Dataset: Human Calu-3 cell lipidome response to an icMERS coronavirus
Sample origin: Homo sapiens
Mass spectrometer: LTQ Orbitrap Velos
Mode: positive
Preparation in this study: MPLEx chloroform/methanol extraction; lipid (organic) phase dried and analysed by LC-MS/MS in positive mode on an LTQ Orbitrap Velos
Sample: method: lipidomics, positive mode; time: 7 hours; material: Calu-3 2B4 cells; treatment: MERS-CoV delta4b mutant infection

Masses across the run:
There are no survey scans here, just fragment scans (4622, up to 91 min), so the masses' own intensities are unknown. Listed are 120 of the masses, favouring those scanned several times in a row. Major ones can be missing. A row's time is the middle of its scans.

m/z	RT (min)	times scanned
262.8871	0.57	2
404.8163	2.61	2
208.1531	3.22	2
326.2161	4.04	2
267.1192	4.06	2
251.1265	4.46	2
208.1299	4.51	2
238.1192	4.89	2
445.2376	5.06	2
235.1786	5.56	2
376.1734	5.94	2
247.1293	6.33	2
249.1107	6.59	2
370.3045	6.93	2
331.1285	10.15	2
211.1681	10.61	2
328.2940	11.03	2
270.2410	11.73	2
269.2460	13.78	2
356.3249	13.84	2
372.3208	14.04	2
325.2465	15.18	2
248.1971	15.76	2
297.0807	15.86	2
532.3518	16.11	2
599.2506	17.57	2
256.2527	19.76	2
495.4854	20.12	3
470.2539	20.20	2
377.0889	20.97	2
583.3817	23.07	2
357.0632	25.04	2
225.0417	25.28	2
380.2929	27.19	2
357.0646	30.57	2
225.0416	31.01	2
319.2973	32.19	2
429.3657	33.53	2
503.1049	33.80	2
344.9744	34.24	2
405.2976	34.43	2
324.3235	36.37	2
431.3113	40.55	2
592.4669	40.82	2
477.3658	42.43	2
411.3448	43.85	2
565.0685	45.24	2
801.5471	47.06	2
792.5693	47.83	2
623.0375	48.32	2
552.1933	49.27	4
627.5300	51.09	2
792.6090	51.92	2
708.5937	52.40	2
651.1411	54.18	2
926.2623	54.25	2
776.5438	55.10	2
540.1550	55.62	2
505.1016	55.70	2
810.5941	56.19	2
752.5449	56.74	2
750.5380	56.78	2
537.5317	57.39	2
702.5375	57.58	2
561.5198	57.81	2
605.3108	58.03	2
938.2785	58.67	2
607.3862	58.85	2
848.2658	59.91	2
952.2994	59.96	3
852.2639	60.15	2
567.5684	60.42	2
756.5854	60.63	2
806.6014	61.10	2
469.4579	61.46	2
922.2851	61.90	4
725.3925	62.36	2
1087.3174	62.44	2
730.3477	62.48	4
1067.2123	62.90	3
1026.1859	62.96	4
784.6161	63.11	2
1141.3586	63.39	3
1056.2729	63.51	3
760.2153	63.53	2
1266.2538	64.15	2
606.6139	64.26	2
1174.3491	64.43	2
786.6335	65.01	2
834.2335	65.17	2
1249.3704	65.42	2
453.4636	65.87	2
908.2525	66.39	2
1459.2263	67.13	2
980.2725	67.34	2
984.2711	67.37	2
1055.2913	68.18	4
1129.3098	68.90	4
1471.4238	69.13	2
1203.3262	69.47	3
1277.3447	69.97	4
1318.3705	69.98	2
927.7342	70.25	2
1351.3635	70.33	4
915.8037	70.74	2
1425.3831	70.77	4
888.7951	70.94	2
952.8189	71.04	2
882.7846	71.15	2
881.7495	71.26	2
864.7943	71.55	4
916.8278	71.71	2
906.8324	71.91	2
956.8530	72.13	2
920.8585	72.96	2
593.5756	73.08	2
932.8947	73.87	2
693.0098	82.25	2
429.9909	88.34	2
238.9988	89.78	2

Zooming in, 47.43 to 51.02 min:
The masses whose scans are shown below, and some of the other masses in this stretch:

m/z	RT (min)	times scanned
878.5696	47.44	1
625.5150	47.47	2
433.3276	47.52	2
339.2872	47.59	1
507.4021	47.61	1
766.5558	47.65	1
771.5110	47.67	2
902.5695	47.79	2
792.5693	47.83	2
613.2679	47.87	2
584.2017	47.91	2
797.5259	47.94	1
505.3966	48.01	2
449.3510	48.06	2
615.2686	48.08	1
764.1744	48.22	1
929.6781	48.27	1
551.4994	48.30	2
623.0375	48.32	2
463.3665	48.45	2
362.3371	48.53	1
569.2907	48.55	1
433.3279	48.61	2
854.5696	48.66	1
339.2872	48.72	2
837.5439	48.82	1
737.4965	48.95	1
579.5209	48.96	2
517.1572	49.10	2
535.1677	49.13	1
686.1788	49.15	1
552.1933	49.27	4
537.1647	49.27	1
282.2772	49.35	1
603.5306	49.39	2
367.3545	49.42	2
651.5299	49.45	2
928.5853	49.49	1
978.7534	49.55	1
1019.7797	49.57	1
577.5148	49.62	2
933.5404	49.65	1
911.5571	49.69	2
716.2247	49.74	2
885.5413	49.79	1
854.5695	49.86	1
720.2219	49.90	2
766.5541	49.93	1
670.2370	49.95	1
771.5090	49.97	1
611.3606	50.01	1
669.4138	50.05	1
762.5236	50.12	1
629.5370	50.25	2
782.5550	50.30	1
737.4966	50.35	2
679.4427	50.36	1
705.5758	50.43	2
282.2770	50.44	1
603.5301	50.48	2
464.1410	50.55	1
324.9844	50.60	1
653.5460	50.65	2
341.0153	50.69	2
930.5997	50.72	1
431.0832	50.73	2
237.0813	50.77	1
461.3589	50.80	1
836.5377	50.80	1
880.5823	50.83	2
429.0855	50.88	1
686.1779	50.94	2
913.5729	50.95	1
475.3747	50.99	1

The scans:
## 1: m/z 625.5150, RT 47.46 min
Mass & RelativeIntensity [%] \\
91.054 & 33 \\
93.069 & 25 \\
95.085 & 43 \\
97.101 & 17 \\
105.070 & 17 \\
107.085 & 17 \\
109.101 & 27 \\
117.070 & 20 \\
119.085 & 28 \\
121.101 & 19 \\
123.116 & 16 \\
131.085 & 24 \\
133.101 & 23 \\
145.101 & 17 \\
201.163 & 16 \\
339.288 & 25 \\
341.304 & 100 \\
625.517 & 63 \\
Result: Best ion formula, uncertain: C41H69O4+.
Fragment ions: 91.054 = C7H7+; 93.069 = C7H9+; 95.085 = C7H11+; 97.101 = C7H13+; 105.070 = C8H9+; 107.085 = C8H11+; 109.101 = C8H13+; 117.070 = C9H9+; 119.085 = C9H11+; 121.101 = C9H13+; 123.116 = C9H15+; 131.085 = C10H11+; 133.101 = C10H13+; 145.101 = C11H13+; 201.163 = C15H21+; 339.288 = C21H39O3+; 341.304 = C21H41O3+; 625.517 = precursor

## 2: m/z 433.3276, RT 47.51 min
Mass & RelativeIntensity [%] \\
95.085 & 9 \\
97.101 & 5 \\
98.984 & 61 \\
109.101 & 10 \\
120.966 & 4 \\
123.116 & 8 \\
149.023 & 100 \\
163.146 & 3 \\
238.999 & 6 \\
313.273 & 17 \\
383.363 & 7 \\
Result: Best ion formula, uncertain: C27H45O4+.
Fragment ions: 95.085 = C7H11+; 97.101 = C7H13+; 109.101 = C8H13+; 123.116 = C9H15+; 149.023 = C8H5O3+; 313.273 = C19H37O3+
Structure candidates for C27H44O4 [M+H]+, most likely first: 2-O-decyl 1-O-nonyl benzene-1,2-dicarboxylate, CCCCCCCCCCOC(=O)c1ccccc1C(=O)OCCCCCCCCC: 0.16; not listed: 0.84

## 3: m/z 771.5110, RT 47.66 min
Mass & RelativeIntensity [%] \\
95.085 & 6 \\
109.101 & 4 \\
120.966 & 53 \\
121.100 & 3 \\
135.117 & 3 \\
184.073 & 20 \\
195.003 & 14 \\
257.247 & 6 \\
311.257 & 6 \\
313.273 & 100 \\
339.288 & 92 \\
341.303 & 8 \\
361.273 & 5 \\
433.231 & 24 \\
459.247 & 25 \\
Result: Best ion formula, uncertain: C40H77NaO10P+.
Fragment ions: 95.085 = C7H11+; 109.101 = C8H13+; 195.003 = C3H9NaO6P+; 257.247 = C16H33O2+; 311.257 = C19H35O3+; 313.273 = C19H37O3+; 339.288 = C21H39O3+; 341.303 = C21H41O3+; 361.273 = C23H37O3+; 433.231 = C19H39NaO7P+; 459.247 = C21H41NaO7P+

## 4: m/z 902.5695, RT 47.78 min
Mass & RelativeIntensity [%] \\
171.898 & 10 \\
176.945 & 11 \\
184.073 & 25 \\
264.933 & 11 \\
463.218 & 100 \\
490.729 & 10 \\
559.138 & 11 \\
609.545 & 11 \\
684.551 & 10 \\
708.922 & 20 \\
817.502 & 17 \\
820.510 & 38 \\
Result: Best ion formula, uncertain: C47H85NO13P+.
Fragment ions: 176.945 = C3NO6P+•; 184.073 = C5H15NO4P+; 609.545 = C38H73O5+; 684.551 = C36H79NO8P+; 817.502 = C46H74O10P+; 820.510 = C45H75NO10P+

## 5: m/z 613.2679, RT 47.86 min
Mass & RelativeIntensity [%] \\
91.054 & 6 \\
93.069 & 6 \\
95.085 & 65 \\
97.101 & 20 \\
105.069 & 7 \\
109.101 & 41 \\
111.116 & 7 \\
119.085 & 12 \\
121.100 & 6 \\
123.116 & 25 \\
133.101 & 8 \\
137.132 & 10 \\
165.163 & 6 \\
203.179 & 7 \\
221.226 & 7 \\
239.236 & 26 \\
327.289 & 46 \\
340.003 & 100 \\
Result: By mass alone: 165.163 C12H21+, 137.132 C10H17+, 133.101 C10H13+, 123.116 C9H15+, 121.100 C9H13+, 119.085 C9H11+, 111.116 C8H15+, 109.101 C8H13+, 105.069 C8H9+, 97.101 C7H13+, 95.085 C7H11+, 93.069 C7H9+, 91.054 C7H7+. Formula candidates: C27H41N4O12+ 0.15. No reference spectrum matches.

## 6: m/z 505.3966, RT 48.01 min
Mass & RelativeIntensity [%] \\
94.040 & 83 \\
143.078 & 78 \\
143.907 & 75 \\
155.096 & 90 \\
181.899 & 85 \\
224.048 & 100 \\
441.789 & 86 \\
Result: Best ion formula, uncertain: C30H53N2O4+. This scan alone may not settle the call.

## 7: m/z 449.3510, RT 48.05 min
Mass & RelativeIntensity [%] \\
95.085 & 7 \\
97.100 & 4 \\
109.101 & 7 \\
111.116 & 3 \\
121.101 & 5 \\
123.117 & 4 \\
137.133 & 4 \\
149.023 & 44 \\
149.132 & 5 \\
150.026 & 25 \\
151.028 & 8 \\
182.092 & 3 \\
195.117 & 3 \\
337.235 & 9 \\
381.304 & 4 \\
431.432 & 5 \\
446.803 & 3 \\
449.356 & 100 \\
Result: By mass alone: 149.132 C11H17+, 121.101 C9H13+, 111.116 C8H15+, 109.101 C8H13+, 95.085 C7H11+. Formula: undetermined. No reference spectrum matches.

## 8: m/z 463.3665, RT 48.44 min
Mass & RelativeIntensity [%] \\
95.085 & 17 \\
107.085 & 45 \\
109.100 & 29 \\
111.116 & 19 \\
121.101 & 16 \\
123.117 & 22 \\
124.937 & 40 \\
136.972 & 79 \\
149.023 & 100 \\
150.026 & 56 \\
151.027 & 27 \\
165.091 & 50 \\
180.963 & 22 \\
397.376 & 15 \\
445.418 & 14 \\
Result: By mass alone: 165.091 C10H13O2+, 123.117 C9H15+, 121.101 C9H13+, 111.116 C8H15+, 109.100 C8H13+, 107.085 C8H11+, 95.085 C7H11+. Formula: undetermined. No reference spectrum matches.

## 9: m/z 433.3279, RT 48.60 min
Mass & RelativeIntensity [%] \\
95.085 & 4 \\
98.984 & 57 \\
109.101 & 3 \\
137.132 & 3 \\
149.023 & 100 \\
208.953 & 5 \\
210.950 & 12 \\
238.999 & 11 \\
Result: Best ion formula, uncertain: C27H45O4+.
Fragment ions: 95.085 = C7H11+; 149.023 = C8H5O3+
Structure candidates for C27H44O4 [M+H]+, most likely first: 2-O-decyl 1-O-nonyl benzene-1,2-dicarboxylate, CCCCCCCCCCOC(=O)c1ccccc1C(=O)OCCCCCCCCC: 0.16; not listed: 0.84

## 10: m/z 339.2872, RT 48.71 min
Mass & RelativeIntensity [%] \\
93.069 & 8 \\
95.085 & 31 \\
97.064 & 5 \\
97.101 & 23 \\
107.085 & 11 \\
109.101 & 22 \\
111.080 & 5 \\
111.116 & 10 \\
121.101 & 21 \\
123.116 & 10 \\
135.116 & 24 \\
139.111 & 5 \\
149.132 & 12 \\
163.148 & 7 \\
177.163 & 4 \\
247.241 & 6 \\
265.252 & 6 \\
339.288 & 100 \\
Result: The ion is C21H39O3+.
Fragment ions: 93.069 = C7H9+; 95.085 = C7H11+; 97.064 = C6H9O+; 97.101 = C7H13+; 107.085 = C8H11+; 109.101 = C8H13+; 111.080 = C7H11O+; 111.116 = C8H15+; 121.101 = C9H13+; 123.116 = C9H15+; 135.116 = C10H15+; 139.111 = C9H15O+; 149.132 = C11H17+; 163.148 = C12H19+; 177.163 = C13H21+; 247.241 = C18H31+ (loss of C3H8O3); 265.252 = C18H33O+ (loss of C3H6O2); 339.288 = precursor

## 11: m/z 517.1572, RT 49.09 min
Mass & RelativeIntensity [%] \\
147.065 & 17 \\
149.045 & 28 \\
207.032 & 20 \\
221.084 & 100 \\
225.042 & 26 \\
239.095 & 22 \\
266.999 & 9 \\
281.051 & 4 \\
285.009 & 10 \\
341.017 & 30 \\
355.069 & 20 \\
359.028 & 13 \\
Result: Reads as siloxane background ion.

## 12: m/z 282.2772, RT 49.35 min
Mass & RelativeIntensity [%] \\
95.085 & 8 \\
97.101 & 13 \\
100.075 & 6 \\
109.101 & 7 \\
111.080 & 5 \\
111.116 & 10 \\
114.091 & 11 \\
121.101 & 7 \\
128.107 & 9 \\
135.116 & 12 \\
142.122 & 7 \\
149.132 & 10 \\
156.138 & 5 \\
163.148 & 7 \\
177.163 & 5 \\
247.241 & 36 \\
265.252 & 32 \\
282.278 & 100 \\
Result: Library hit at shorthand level: FA 18:1 amide | C18H35NO | [M+H]+.
Fragment ions: 95.085 = C7H11+; 97.101 = C7H13+; 100.075 = C5H10NO+; 109.101 = C8H13+; 111.080 = C7H11O+; 111.116 = C8H15+; 114.091 = C6H12NO+; 121.101 = C9H13+; 128.107 = C7H14NO+; 135.116 = C10H15+; 142.122 = C8H16NO+; 149.132 = C11H17+; 156.138 = C9H18NO+; 247.241 = C18H31+ (loss of H2O + NH3); 265.252 = C18H33O+ (loss of NH3); 282.278 = precursor

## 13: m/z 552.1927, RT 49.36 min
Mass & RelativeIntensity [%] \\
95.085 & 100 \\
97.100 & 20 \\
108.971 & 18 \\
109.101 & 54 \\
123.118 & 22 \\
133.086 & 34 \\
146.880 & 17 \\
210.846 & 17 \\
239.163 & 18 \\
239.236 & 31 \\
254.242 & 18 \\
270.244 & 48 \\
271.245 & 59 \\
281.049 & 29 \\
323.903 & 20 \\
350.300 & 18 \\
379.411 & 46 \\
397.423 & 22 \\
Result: By mass alone: 133.086 C6H13O3+, 109.101 C8H13+, 95.085 C7H11+. Possible markers: 133.086 (polyethylene glycol unit). Formula: undetermined. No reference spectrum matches.

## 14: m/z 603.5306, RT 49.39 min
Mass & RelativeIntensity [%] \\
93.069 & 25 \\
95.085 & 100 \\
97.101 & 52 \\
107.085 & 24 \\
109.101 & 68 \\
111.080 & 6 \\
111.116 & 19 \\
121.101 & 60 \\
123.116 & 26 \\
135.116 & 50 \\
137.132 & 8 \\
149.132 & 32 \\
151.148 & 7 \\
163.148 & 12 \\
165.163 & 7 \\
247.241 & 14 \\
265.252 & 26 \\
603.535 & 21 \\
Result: Likely formula C39H72O5 ([M+H-H2O]+, ion C39H71O4+). Likely class: Glycerolipids.
Fragment ions: 93.069 = C7H9+; 95.085 = C7H11+; 97.101 = C7H13+; 107.085 = C8H11+; 109.101 = C8H13+; 111.080 = C7H11O+; 111.116 = C8H15+; 121.101 = C9H13+; 123.116 = C9H15+; 135.116 = C10H15+; 137.132 = C10H17+; 149.132 = C11H17+; 151.148 = C11H19+; 163.148 = C12H19+; 165.163 = C12H21+; 247.241 = C18H31+; 265.252 = C18H33O+; 603.535 = precursor

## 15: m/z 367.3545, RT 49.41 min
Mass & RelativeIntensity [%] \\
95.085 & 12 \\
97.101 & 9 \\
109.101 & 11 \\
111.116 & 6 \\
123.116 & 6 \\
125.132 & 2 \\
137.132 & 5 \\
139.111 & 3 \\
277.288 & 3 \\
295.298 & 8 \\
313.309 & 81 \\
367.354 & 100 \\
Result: The ion is C24H47O2+.
Fragment ions: 95.085 = C7H11+; 97.101 = C7H13+; 109.101 = C8H13+; 111.116 = C8H15+; 123.116 = C9H15+; 137.132 = C10H17+; 295.298 = C20H39O+ (loss of C4H8O); 313.309 = C20H41O2+ (loss of C4H6); 367.354 = precursor

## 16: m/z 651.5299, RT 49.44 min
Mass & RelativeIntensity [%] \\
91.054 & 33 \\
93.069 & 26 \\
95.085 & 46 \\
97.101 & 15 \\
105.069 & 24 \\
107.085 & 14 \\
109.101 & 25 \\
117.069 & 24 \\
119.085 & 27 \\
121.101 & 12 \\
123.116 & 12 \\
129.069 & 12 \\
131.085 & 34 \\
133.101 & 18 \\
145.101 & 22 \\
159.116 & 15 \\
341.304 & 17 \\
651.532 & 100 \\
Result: Likely formula C43H72O5 ([M+H-H2O]+, ion C43H71O4+).
Fragment ions: 91.054 = C7H7+; 93.069 = C7H9+; 95.085 = C7H11+; 97.101 = C7H13+; 105.069 = C8H9+; 107.085 = C8H11+; 109.101 = C8H13+; 117.069 = C9H9+; 119.085 = C9H11+; 121.101 = C9H13+; 123.116 = C9H15+; 129.069 = C10H9+; 131.085 = C10H11+; 133.101 = C10H13+; 145.101 = C11H13+; 159.116 = C12H15+; 341.304 = C21H41O3+; 651.532 = precursor

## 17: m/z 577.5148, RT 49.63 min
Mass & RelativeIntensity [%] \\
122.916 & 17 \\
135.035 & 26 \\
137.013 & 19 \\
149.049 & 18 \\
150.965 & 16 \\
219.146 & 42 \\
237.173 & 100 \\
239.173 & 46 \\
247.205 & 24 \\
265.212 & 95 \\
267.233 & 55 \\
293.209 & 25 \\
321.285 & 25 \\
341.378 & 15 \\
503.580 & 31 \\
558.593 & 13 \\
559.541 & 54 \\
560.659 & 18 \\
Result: Best ion formula, uncertain: C37H69O4+.

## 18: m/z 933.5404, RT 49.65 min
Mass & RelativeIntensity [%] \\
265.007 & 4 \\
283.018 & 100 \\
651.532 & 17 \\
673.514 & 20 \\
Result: [M+Na]+ of PI 40:6, C49H83O13P.
Fragment ions: 265.007 = C6H11NaO8P+; 283.018 = C6H13NaO9P+

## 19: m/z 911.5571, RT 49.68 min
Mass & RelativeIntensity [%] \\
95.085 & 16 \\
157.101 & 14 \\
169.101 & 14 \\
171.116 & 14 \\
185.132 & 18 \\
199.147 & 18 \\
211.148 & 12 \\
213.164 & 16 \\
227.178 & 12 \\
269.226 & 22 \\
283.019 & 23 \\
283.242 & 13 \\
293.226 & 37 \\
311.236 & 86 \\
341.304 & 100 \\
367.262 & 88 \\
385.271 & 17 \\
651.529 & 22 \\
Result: Appears at about the same time as scan 18, and together they fit one molecule, C49H83O13P, as [M+Na]+ there and [M+H]+ here. So this ion is probably C49H84O13P+.
Fragment ions: 95.085 = C7H11+; 157.101 = C12H13+; 169.101 = C13H13+; 171.116 = C13H15+; 185.132 = C14H17+; 199.147 = C15H19+; 211.148 = C16H19+; 213.164 = C16H21+; 227.178 = C17H23+; 269.226 = C20H29+; 283.242 = C21H31+; 293.226 = C22H29+; 311.236 = C22H31O+; 341.304 = C21H41O3+; 367.262 = C25H35O2+; 651.529 = C36H76O7P+

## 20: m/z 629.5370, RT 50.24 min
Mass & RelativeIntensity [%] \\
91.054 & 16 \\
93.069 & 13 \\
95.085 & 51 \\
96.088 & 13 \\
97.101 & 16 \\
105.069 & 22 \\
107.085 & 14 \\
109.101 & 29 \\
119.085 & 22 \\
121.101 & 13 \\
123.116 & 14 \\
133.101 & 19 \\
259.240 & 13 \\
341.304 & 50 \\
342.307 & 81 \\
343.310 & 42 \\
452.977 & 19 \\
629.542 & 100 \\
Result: By mass alone: 133.101 C10H13+, 123.116 C9H15+, 121.101 C9H13+, 119.085 C9H11+, 109.101 C8H13+, 107.085 C8H11+, 105.069 C8H9+, 97.101 C7H13+, 95.085 C7H11+, 93.069 C7H9+, 91.054 C7H7+. Possible markers: 91.054 (benzyl or tropylium). Formula: undetermined. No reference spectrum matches.

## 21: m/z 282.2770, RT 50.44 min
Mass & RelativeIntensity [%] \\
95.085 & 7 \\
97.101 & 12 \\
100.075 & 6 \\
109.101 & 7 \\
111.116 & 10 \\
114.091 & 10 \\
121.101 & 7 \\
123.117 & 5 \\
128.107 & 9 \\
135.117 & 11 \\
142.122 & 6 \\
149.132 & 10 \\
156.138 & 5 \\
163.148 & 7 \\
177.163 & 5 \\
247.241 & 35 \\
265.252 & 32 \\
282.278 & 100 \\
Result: C18H35NO, seen as [M+H]+: FA 18:1 amide. The chain is known only by its carbons and double bonds.
Fragment ions: 95.085 = C7H11+; 97.101 = C7H13+; 100.075 = C5H10NO+; 109.101 = C8H13+; 111.116 = C8H15+; 114.091 = C6H12NO+; 121.101 = C9H13+; 123.117 = C9H15+; 128.107 = C7H14NO+; 135.117 = C10H15+; 142.122 = C8H16NO+; 149.132 = C11H17+; 156.138 = C9H18NO+; 247.241 = C18H31+ (loss of H2O + NH3); 265.252 = C18H33O+ (loss of NH3); 282.278 = precursor

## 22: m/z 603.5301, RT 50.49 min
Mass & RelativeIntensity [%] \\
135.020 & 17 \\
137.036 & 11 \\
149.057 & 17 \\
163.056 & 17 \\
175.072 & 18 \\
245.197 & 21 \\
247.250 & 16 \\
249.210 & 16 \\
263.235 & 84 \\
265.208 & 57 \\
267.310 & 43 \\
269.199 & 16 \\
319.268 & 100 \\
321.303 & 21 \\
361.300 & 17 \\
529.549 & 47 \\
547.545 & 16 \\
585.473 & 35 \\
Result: Best ion formula, uncertain: C39H71O4+.

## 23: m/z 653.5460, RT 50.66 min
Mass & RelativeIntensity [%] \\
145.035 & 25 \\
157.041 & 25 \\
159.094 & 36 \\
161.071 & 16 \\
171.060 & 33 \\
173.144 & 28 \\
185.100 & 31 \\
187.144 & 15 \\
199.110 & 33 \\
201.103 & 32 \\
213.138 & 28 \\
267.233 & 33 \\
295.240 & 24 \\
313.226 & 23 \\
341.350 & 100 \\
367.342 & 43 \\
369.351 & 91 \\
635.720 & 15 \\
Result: The ion is C43H73O4+. This scan alone may not settle the call. Much of the strong signal is not assigned to this ion.

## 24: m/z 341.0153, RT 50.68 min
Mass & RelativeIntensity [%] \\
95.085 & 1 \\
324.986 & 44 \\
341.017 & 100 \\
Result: Formula candidates: C14H14ClN2O2S2+ 0.40; C10H13O11S+ 0.16. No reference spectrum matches.

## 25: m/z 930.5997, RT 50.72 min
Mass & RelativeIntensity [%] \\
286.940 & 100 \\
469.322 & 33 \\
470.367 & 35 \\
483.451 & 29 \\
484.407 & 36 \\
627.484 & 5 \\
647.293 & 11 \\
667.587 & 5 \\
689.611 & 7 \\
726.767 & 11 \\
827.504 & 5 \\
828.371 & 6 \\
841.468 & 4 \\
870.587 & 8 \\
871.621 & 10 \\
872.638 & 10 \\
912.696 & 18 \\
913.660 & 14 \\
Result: Best ion formula, uncertain: C49H89NO13P+. This scan alone may not settle the call. Much of the strong signal is not assigned to this ion.

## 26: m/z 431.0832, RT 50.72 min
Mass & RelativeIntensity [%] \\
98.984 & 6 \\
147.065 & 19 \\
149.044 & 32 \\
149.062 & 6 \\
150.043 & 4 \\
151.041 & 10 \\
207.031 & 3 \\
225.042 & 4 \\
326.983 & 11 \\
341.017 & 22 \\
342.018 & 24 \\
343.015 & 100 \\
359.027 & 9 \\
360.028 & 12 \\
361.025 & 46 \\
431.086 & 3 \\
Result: Reads as metal adduct ion.

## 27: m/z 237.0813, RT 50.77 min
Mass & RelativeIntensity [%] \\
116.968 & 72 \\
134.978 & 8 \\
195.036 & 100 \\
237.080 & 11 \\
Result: Reads as inorganic or metal-containing ion.

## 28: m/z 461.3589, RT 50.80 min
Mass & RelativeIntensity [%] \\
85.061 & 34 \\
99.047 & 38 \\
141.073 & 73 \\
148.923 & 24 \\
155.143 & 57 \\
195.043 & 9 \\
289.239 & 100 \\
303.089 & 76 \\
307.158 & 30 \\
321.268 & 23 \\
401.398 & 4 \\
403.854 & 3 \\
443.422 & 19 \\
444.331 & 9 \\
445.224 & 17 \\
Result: Best ion formula, uncertain: C29H49O4+. This scan alone may not settle the call. Much of the strong signal is not assigned to this ion.

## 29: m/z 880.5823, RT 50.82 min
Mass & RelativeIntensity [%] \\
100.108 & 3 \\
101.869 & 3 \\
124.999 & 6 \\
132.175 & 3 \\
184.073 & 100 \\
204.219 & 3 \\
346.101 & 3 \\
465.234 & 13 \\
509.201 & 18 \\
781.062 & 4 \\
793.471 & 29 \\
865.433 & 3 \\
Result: Level 3: PC 44:11 | C52H82NO8P | [M+H]+. Only the total of carbons and double bonds is known.
Fragment ions: 124.999 = C2H6O4P+; 184.073 = C5H15NO4P+

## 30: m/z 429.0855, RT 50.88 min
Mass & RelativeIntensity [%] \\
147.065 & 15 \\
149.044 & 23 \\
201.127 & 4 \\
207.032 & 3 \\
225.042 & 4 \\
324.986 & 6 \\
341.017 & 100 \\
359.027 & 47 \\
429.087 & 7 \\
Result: Reads as siloxane background ion.

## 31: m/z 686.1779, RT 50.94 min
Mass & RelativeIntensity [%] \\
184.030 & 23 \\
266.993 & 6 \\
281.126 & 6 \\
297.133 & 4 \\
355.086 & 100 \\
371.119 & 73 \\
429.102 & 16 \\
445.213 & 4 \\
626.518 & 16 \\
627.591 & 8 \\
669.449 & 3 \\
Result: Reads as siloxane background ion. This scan alone may not settle the call.

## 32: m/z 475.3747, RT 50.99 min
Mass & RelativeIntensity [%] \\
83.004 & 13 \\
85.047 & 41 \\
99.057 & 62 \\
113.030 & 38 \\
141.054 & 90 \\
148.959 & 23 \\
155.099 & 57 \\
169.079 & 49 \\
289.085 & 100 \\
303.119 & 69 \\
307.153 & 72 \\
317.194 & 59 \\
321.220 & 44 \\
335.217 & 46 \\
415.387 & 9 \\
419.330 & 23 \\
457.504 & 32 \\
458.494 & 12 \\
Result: The ion is C30H51O4+. This scan alone may not settle the call. Much of the strong signal is not assigned to this ion.

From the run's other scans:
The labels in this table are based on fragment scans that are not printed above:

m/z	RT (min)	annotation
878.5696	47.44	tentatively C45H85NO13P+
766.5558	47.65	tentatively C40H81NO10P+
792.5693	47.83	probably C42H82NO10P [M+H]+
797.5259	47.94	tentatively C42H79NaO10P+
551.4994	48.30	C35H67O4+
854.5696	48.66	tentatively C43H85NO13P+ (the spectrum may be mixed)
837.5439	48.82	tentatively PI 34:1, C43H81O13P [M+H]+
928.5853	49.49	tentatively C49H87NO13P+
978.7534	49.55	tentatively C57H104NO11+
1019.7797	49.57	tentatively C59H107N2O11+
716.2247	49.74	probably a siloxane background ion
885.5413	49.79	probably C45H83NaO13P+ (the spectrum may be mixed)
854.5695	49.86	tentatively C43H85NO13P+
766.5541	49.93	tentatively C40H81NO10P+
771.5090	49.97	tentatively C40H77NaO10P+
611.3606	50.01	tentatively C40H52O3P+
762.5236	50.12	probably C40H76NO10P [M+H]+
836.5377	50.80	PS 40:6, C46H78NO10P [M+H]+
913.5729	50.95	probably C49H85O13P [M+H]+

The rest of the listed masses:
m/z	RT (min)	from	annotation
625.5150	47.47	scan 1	tentatively C41H69O4+
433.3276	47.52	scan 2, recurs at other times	tentatively C27H45O4+ (perhaps background, or a peak's tail)
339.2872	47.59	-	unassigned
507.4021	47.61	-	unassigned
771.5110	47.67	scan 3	tentatively C40H77NaO10P+
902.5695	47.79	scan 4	tentatively C47H85NO13P+
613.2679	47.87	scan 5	unassigned
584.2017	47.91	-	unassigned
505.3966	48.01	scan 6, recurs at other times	tentatively C30H53N2O4+ (perhaps background, or a peak's tail)
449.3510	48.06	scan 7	unassigned
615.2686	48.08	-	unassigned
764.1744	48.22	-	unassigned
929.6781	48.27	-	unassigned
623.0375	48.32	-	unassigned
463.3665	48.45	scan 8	unassigned
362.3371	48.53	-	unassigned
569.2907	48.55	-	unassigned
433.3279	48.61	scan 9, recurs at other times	tentatively C27H45O4+ (perhaps background, or a peak's tail)
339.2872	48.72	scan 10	C21H39O3+
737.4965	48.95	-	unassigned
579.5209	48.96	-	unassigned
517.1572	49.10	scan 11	probably a siloxane background ion
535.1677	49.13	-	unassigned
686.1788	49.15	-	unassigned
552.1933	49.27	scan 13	unassigned
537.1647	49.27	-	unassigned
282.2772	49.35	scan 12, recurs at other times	putatively FA 18:1 amide, C18H35NO [M+H]+, usually a lab contaminant (perhaps background, or a peak's tail)
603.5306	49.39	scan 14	probably C39H72O5 [M+H-H2O]+
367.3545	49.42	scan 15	C24H47O2+
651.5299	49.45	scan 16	probably C43H72O5 [M+H-H2O]+
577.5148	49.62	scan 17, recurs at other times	tentatively C37H69O4+ (perhaps background, or a peak's tail)
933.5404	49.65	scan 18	PI 40:6, C49H83O13P [M+Na]+
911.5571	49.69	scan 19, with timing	probably [M+H]+ of the molecule that gives 933.5404 (PI 40:6)
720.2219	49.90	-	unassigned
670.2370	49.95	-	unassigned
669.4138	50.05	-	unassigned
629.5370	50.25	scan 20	unassigned
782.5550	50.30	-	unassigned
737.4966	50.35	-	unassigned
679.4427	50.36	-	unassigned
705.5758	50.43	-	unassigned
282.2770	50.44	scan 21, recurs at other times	putatively FA 18:1 amide, C18H35NO [M+H]+, usually a lab contaminant (perhaps background, or a peak's tail)
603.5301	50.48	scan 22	tentatively C39H71O4+
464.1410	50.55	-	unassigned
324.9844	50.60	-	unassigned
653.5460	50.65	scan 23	probably C43H73O4+ (the spectrum may be mixed)
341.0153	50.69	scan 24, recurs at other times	unassigned (perhaps background, or a peak's tail)
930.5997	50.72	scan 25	tentatively C49H89NO13P+ (the spectrum may be mixed)
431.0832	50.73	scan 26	probably a metal adduct ion
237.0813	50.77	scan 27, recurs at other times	probably an inorganic or metal-containing ion (perhaps background, or a peak's tail)
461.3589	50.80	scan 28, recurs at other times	tentatively C29H49O4+ (the spectrum may be mixed) (perhaps background, or a peak's tail)
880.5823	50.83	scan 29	PC 44:11, C52H82NO8P [M+H]+
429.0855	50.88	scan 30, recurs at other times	probably a siloxane background ion (perhaps background, or a peak's tail)
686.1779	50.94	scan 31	probably a siloxane background ion
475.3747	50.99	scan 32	probably C30H51O4+ (the spectrum may be mixed)

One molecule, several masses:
- At 49.65 min, 2 masses probably come from one molecule, PI 40:6 (C49H83O13P): 933.5404 [M+Na]+ and 911.5571 [M+H]+.